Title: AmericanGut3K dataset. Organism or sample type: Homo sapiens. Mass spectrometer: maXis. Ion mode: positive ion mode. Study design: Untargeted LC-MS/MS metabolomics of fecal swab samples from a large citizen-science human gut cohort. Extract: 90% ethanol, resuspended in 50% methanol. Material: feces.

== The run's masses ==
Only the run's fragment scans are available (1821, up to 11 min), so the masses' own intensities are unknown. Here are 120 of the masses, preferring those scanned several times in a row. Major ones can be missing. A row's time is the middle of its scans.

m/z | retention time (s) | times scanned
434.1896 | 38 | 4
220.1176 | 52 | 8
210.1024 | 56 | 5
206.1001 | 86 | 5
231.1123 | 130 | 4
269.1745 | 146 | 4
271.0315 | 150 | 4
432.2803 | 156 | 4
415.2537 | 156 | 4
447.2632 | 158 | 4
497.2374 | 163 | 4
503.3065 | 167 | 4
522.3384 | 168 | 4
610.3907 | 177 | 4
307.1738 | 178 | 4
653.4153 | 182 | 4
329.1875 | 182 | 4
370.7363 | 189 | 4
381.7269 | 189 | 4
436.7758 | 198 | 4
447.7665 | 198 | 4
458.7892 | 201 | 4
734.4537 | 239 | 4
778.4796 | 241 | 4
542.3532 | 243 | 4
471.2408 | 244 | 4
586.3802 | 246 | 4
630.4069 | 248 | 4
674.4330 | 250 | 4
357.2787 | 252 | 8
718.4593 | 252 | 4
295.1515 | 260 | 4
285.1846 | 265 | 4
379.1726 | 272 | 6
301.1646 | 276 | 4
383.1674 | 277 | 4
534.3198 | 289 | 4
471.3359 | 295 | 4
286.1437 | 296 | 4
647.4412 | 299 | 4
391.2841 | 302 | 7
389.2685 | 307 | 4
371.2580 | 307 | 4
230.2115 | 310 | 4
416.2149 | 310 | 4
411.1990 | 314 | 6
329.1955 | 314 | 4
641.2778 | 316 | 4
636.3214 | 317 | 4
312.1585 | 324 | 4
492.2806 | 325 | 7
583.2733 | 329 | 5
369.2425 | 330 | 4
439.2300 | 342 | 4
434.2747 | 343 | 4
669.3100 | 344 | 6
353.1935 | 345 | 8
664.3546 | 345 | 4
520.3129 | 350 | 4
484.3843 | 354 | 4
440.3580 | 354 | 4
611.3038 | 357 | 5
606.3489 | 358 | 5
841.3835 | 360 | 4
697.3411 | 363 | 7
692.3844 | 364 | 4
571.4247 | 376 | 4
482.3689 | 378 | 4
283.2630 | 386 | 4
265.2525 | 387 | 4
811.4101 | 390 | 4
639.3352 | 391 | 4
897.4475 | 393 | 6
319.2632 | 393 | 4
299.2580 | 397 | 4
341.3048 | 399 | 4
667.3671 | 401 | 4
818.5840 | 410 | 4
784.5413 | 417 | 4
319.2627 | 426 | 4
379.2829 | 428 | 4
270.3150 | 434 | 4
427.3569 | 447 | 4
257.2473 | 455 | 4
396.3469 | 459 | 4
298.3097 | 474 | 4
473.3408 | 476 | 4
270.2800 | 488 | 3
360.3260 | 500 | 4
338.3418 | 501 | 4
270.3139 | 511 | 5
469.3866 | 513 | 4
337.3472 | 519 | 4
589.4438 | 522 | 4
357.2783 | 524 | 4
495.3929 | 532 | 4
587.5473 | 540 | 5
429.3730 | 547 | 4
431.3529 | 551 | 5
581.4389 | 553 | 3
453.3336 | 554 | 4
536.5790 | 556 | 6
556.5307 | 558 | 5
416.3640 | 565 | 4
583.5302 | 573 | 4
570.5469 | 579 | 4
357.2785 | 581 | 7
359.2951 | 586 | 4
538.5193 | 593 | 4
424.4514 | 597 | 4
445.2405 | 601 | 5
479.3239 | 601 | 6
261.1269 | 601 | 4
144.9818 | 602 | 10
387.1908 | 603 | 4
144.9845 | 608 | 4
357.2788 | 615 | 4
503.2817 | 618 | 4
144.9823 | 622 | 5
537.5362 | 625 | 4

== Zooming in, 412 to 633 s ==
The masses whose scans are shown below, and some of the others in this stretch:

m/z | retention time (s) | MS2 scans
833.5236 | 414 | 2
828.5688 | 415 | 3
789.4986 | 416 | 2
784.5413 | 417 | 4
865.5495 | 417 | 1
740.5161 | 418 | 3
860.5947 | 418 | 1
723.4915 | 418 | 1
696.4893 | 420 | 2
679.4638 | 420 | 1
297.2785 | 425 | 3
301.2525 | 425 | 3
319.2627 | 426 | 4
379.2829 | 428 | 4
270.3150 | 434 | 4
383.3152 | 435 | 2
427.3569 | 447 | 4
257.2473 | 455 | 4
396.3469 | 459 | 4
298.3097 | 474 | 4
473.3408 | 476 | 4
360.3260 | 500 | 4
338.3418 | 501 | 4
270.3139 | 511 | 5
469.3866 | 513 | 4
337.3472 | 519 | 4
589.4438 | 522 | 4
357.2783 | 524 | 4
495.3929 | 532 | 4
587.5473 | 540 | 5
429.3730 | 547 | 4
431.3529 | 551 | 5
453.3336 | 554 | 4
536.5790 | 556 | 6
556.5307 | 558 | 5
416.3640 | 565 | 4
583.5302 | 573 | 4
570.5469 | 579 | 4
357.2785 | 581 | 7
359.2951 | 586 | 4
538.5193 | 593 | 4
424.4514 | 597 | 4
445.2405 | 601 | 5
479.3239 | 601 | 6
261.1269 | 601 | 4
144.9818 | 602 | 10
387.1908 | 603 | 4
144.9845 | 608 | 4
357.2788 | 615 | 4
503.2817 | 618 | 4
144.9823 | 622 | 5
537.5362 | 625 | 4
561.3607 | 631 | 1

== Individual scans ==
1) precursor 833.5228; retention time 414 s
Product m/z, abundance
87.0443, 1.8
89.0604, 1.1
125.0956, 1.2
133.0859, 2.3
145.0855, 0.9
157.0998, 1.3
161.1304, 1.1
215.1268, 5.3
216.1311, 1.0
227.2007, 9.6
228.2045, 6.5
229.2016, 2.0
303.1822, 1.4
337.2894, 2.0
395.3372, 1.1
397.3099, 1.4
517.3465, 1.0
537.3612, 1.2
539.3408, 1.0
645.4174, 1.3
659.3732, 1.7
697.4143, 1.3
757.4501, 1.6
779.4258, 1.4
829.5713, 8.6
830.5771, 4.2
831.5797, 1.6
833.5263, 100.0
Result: Low-mass fragments fit 89.0604 C4H9O2+, 87.0443 C4H7O2+. No formula scored well. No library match.

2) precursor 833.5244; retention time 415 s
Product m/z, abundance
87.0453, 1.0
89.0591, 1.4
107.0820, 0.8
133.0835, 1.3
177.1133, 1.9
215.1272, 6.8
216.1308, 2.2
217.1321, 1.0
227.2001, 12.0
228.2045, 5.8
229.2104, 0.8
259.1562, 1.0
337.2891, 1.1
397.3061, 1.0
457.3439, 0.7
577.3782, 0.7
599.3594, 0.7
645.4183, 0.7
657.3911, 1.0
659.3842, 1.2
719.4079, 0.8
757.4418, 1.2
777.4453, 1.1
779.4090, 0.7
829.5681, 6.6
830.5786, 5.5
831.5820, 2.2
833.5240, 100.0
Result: Best ion formula, uncertain: C43H77O15+.

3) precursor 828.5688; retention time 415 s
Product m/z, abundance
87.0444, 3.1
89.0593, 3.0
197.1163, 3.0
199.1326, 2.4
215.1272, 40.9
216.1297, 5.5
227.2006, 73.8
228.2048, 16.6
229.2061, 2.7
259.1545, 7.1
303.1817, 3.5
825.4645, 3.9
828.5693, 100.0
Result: Best ion formula, uncertain: C41H82NO15+.
Possible structures for C41H78O15 [M+NH4]+ (probability): CCCCCCCCCCCC(=O)OCCOCCOCCOCCOCCOCCOCCOCCOCCOCCOC(=O)CCCCCCCC(=O)O (in silico) 15%; none of these 85%
Assigned peaks: 828.5693: precursor; 259.1545: C13H23O5+; 227.2006: C14H27O2+; 215.1272: C11H19O4+; 197.1163: C11H17O3+; 89.0593: C4H9O2+; 87.0444: C4H7O2+

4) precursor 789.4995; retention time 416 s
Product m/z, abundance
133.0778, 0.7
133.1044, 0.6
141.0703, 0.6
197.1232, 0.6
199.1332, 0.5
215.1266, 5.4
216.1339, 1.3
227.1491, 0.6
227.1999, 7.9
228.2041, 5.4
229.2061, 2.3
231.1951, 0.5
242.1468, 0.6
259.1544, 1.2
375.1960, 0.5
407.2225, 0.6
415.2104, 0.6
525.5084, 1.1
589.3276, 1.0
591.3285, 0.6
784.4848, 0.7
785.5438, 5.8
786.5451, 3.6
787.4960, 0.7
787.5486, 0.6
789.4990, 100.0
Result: Ion formula C39H74NaO14+; adduct and structure open. This ion alone may not settle the call.

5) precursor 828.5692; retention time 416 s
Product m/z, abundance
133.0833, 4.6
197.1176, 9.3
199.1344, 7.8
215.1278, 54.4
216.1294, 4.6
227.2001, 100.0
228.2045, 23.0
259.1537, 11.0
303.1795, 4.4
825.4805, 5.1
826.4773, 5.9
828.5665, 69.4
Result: Best ion formula, uncertain: C41H82NO15+.
Possible structures for C41H78O15 [M+NH4]+ (probability): CCCCCCCCCCCC(=O)OCCOCCOCCOCCOCCOCCOCCOCCOCCOCCOC(=O)CCCCCCCC(=O)O (in silico) 15%; none of these 85%
Assigned peaks: 828.5665: precursor; 303.1795: C15H27O6+; 259.1537: C13H23O5+; 227.2001: C14H27O2+; 215.1278: C11H19O4+; 197.1176: C11H17O3+

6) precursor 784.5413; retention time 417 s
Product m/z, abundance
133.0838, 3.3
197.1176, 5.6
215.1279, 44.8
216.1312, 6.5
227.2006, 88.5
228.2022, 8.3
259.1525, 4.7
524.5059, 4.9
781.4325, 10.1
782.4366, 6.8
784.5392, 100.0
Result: Likely formula C39H74O14 ([M+NH4]+, ion C39H78NO14+).
Possible structures for C39H74O14 [M+NH4]+ (probability): CCCCCCCCCCCC(=O)OCCOCCOCCOCCOCCOCCOCCOCCOCCOC(=O)CCCCCCCC(=O)O (in silico) 16%; none of these 84%
Assigned peaks: 784.5392: precursor; 524.5059: C33H66NO3+; 259.1525: C13H23O5+; 227.2006: C14H27O2+; 215.1279: C11H19O4+; 197.1176: C11H17O3+

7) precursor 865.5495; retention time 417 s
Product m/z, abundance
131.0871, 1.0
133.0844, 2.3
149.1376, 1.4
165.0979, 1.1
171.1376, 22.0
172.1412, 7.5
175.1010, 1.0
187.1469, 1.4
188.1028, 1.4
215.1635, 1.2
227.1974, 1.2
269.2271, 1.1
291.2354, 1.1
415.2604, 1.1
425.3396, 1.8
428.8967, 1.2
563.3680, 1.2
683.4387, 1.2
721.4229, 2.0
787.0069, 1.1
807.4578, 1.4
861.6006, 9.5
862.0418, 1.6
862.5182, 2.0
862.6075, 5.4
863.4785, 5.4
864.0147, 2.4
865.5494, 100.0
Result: Ion formula C42H82NaO16+; adduct and structure open. This ion alone may not settle the call.

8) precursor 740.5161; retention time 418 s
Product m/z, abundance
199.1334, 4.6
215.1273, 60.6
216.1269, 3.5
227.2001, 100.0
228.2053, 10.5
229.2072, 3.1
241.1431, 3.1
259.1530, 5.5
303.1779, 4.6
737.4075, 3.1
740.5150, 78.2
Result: Likely formula C37H70O13 ([M+NH4]+, ion C37H74NO13+). This scan alone may not settle the call.
Possible structures for C37H70O13 [M+NH4]+ (probability): CCCCCCCCCCCC(=O)OCCOCCOCCOCCOCCOCCOCCOCCOC(=O)CCCCCCCC(=O)O (in silico) 12%; C#CCOCCOCCOCCOCCOCCOCCOCCOCCOCCOCCOCCOC(=O)CCCCCCCCCCC 3%; none of these 85%
Assigned peaks: 740.5150: precursor; 303.1779: C15H27O6+; 259.1530: C13H23O5+; 227.2001: C14H27O2+; 215.1273: C11H19O4+; 199.1334: C11H19O3+

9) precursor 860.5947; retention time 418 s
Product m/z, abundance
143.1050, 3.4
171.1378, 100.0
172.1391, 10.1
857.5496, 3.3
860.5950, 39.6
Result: Likely formula C42H82O16 ([M+NH4]+, ion C42H86NO16+).
Possible structures for C42H82O16 [M+NH4]+ (probability): CCCCC(CC)C(=O)OCCOCCOCCOCCOCCOCCOCCOCCOCCOCCOCCOCCOCCOC(=O)C(CC)CCCC 16%; CCCCCCCC(=O)OCCOCCOCCOCCOCCOCCOCCOCCOCCOCCOCCOCCOCCOC(=O)CCCCCCC 12%; CC(C)CCCCC(=O)OCCOCCOCCOCCOCCOCCOCCOCCOCCOCCOCCOCCOCCOC(=O)CCCCC(C)C 4%; CCCCCCCC(=O)OCCOCCOCCOCCOCCOCCOCCOCCOCCOCCOCCOCCOCCOC(=O)C(CC)CCCC (in silico) 4%; CCCCCCCCCC(=O)OCCOCCOCCOCCOCCOCCOCCOCCOCCOCCOCCOCCOCCOC(=O)CCCCC (in silico) 3%; none of these 61%
Assigned peaks: 860.5950: precursor; 171.1378: C10H19O2+

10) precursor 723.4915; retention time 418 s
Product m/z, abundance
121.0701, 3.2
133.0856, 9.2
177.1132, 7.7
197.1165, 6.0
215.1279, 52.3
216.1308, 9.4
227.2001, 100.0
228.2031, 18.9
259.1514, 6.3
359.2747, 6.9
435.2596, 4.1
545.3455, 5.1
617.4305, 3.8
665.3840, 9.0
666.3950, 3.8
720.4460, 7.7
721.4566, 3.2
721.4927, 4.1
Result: Comes out with scan 8, and together they fit one molecule, C37H70O13, as [M+NH4]+ there and [M+H]+ here. Going by this scan only: Best ion formula, uncertain: C39H73NaO8P+. This ion alone may not settle the call.
Assigned peaks: 359.2747: C27H35+; 259.1514: C11H24NaO5+; 227.2001: C14H27O2+; 215.1279: C11H19O4+; 197.1165: C11H17O3+

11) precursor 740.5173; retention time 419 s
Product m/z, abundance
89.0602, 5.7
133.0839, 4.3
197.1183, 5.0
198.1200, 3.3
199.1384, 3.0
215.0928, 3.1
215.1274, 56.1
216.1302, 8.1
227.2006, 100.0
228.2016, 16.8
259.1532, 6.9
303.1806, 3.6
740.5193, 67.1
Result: Likely formula C37H70O13 ([M+NH4]+, ion C37H74NO13+).
Possible structures for C37H70O13 [M+NH4]+ (probability): CCCCCCCCCCCC(=O)OCCOCCOCCOCCOCCOCCOCCOCCOC(=O)CCCCCCCC(=O)O (in silico) 15%; C#CCOCCOCCOCCOCCOCCOCCOCCOCCOCCOCCOCCOC(=O)CCCCCCCCCCC 3%; none of these 82%
Assigned peaks: 740.5193: precursor; 259.1532: C13H23O5+; 227.2006: C14H27O2+; 215.1274: C11H19O4+; 89.0602: C4H9O2+

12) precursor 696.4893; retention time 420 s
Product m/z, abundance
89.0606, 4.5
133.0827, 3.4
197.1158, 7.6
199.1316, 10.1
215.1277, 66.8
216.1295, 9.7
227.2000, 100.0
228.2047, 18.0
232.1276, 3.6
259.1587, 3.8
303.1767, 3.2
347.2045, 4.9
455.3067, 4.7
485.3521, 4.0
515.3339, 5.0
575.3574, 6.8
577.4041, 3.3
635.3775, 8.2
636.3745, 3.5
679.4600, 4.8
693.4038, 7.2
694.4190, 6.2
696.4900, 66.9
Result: Likely formula C35H66O12 ([M+NH4]+, ion C35H70NO12+).
Possible structures for C35H66O12 [M+NH4]+ (probability): CCCCCCCCCCCC(=O)OCCOCCOCCOCCOCCOCCOCCOC(=O)CCCCCCCC(=O)O (in silico) 16%; none of these 84%
Assigned peaks: 696.4900: precursor; 679.4600: C35H67O12+ (loss of NH3); 347.2045: C17H31O7+; 227.2000: C14H27O2+; 215.1277: C11H19O4+; 199.1316: C11H19O3+; 197.1158: C11H17O3+

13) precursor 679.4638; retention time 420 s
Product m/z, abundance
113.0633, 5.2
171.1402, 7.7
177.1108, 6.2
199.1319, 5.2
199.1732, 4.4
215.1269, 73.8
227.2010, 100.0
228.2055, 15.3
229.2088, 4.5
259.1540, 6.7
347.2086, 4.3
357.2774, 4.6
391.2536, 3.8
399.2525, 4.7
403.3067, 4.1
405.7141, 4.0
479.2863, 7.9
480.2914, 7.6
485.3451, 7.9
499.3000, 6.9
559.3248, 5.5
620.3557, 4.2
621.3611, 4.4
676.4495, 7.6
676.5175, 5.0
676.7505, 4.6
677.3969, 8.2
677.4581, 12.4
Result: Elutes with scan 12, and the two masses fit one molecule, C35H66O12, as [M+NH4]+ there and [M+H]+ here. So this ion is probably C35H67O12+.
Assigned peaks: 485.3451: C27H49O7+; 479.2863: C23H43O10+; 403.3067: C22H43O6+; 357.2774: C24H37O2+; 259.1540: C13H23O5+; 227.2010: C14H27O2+; 215.1269: C11H19O4+; 199.1319: C11H19O3+; 177.1108: C8H17O4+

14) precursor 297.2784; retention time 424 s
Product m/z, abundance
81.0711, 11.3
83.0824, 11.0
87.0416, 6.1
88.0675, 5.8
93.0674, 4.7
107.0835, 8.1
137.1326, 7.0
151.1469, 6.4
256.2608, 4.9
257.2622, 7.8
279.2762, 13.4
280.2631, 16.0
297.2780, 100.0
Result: Best ion formula, uncertain: C19H37O2+.

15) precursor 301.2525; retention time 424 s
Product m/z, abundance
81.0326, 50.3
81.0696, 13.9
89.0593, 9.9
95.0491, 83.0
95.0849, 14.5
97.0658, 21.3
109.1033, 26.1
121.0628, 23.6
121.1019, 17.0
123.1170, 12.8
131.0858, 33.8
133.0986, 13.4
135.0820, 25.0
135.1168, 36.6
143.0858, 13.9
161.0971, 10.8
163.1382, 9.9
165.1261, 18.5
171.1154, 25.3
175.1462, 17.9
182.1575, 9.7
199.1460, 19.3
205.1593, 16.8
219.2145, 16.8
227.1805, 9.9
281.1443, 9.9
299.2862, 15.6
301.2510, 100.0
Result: Best ion formula, uncertain: C21H33O+.
Assigned peaks: 301.2510: precursor; 205.1593: C14H21O+ (loss of C7H12); 171.1154: C13H15+; 165.1261: C11H17O+; 143.0858: C11H11+; 135.1168: C10H15+; 131.0858: C10H11+; 123.1170: C9H15+; 121.1019: C9H13+; 95.0849: C7H11+; 95.0491: C6H7O+; 81.0696: C6H9+; 81.0326: C5H5O+

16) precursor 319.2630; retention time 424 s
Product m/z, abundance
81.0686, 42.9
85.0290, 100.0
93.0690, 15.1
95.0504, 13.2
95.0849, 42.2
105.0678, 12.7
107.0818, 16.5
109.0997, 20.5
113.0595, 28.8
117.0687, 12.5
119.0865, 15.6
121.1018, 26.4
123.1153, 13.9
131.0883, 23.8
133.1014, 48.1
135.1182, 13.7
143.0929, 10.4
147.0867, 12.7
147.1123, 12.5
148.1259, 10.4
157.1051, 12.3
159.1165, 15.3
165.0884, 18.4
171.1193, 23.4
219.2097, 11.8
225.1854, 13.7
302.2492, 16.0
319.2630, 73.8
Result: Ion formula C21H35O2+; adduct and structure open. This scan alone may not settle the call.
Possible structures for C21H34O2 [M+H]+ (probability): 3alpha-hydroxy-5alpha-pregnan-20-one, CC(=O)C1CCC2C3CCC4CC(O)CCC4(C)C3CCC12C 10%; none of these 90%
Assigned peaks: 319.2630: precursor; 225.1854: C14H25O2+ (loss of C7H10); 219.2097: C16H27+; 159.1165: C12H15+; 121.1018: C9H13+; 117.0687: C9H9+; 113.0595: C6H9O2+; 95.0849: C7H11+; 93.0690: C7H9+; 85.0290: C4H5O2+

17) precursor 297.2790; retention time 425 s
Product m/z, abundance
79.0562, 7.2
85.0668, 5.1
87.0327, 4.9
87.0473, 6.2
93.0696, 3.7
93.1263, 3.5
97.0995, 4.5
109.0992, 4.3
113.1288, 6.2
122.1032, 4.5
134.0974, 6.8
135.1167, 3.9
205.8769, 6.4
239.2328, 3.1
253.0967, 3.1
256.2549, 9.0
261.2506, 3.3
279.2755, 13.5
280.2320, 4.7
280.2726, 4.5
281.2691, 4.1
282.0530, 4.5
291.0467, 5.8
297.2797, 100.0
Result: Ion formula C19H37O2+; adduct and structure open. This scan alone may not settle the call.

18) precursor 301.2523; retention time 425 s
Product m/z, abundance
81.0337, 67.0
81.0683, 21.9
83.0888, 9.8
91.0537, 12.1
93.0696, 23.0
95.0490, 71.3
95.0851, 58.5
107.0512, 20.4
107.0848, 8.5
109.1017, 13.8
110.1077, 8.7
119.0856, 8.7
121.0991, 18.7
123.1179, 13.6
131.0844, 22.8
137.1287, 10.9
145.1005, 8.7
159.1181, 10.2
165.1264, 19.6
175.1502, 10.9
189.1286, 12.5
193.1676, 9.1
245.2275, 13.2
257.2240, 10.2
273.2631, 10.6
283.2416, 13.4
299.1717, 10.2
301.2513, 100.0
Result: Ion formula C21H33O+; adduct and structure open.
Assigned peaks: 301.2513: precursor; 283.2416: C21H31+ (loss of H2O); 165.1264: C11H17O+; 145.1005: C11H13+; 131.0844: C10H11+; 119.0856: C9H11+; 109.1017: C8H13+; 107.0848: C8H11+; 95.0851: C7H11+; 95.0490: C6H7O+; 93.0696: C7H9+; 91.0537: C7H7+; 81.0337: C5H5O+

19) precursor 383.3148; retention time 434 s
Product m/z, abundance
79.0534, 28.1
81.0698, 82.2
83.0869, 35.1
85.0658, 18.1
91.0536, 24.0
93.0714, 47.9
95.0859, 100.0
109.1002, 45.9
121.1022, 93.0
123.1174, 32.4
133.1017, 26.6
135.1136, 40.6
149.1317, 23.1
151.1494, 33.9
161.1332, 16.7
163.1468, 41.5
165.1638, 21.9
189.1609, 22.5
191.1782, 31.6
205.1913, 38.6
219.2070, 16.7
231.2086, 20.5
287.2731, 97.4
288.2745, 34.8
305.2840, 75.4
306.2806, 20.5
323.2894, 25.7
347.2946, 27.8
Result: Likely formula C23H42O4 ([M+H]+, ion C23H43O4+). Likely class: Fatty Acyls.
Possible structures for C23H42O4 [M+H]+ (probability): 2,4-dihydroxyhenicosa-12,15-dienyl acetate, CCCCCC=CCC=CCCCCCCCC(O)CC(O)COC(C)=O 37%; none of these 63%
Assigned peaks: 347.2946: C23H39O2+ (loss of 2 H2O); 305.2840: C21H37O+ (loss of C2H6O3); 287.2731: C21H35+; 191.1782: C14H23+; 165.1638: C12H21+; 163.1468: C12H19+; 149.1317: C11H17+; 123.1174: C9H15+; 109.1002: C8H13+; 95.0859: C7H11+; 91.0536: C7H7+; 81.0698: C6H9+; 79.0534: C6H7+

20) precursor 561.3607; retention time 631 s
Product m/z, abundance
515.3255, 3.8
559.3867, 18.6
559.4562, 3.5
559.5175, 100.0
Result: Best ion formula, uncertain: C25H49N6O8+. Some main peaks are unassigned, so the spectrum may be mixed.

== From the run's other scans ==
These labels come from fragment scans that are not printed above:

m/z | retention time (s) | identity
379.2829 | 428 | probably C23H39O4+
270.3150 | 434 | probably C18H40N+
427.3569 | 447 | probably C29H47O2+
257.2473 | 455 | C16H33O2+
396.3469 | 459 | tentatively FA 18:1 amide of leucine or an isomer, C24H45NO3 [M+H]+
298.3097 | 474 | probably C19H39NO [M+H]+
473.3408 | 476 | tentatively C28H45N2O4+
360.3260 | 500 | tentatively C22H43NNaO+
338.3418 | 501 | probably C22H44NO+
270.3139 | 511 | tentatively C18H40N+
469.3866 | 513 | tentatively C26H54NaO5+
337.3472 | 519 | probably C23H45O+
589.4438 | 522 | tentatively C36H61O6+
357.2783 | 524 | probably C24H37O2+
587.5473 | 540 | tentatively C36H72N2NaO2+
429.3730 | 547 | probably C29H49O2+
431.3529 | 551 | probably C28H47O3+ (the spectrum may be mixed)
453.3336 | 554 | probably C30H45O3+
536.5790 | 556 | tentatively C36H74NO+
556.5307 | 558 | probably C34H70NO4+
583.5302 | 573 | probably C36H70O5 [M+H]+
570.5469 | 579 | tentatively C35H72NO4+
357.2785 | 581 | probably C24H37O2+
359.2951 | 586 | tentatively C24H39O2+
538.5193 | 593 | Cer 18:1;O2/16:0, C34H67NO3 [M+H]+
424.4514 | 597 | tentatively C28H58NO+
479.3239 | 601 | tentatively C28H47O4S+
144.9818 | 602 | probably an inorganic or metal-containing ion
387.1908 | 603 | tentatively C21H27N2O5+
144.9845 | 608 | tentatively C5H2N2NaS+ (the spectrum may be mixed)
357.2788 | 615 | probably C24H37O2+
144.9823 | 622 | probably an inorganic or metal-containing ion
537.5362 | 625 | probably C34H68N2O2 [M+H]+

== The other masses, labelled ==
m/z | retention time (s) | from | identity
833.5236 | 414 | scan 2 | tentatively C43H77O15+
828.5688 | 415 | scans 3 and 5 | tentatively C41H82NO15+
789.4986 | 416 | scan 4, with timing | probably [M+Na]+ of the molecule that gives 784.5413 (C39H74O14)
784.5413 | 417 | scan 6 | probably C39H74O14 [M+NH4]+
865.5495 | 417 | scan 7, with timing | probably [M+Na]+ of the molecule that gives 860.5947 (C42H82O16)
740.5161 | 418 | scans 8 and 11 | probably C37H70O13 [M+NH4]+
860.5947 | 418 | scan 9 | probably C42H82O16 [M+NH4]+
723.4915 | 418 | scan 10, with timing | tentatively C39H73NaO8P+, though it may just be [M+H]+ of the molecule that gives 740.5161 (C37H70O13)
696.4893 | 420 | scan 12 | probably C35H66O12 [M+NH4]+
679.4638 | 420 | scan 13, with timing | probably [M+H]+ of the molecule that gives 696.4893 (C35H66O12)
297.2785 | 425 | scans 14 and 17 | tentatively C19H37O2+
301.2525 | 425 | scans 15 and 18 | tentatively C21H33O+
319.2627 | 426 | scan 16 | probably C21H35O2+
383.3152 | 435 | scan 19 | probably C23H42O4 [M+H]+
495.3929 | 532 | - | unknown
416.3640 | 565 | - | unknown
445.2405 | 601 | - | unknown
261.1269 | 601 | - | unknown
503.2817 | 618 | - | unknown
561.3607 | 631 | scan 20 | tentatively C25H49N6O8+ (the spectrum may be mixed)

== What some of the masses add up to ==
- At 417 s, 2 masses probably come from one molecule, C39H74O14: 784.5413 [M+NH4]+ and 789.4986 [M+Na]+.
- At 418 s, 2 masses probably come from one molecule, C42H82O16: 860.5947 [M+NH4]+ and 865.5495 [M+Na]+.
- At 420 s, 2 masses probably come from one molecule, C35H66O12: 696.4893 [M+NH4]+ and 679.4638 [M+H]+.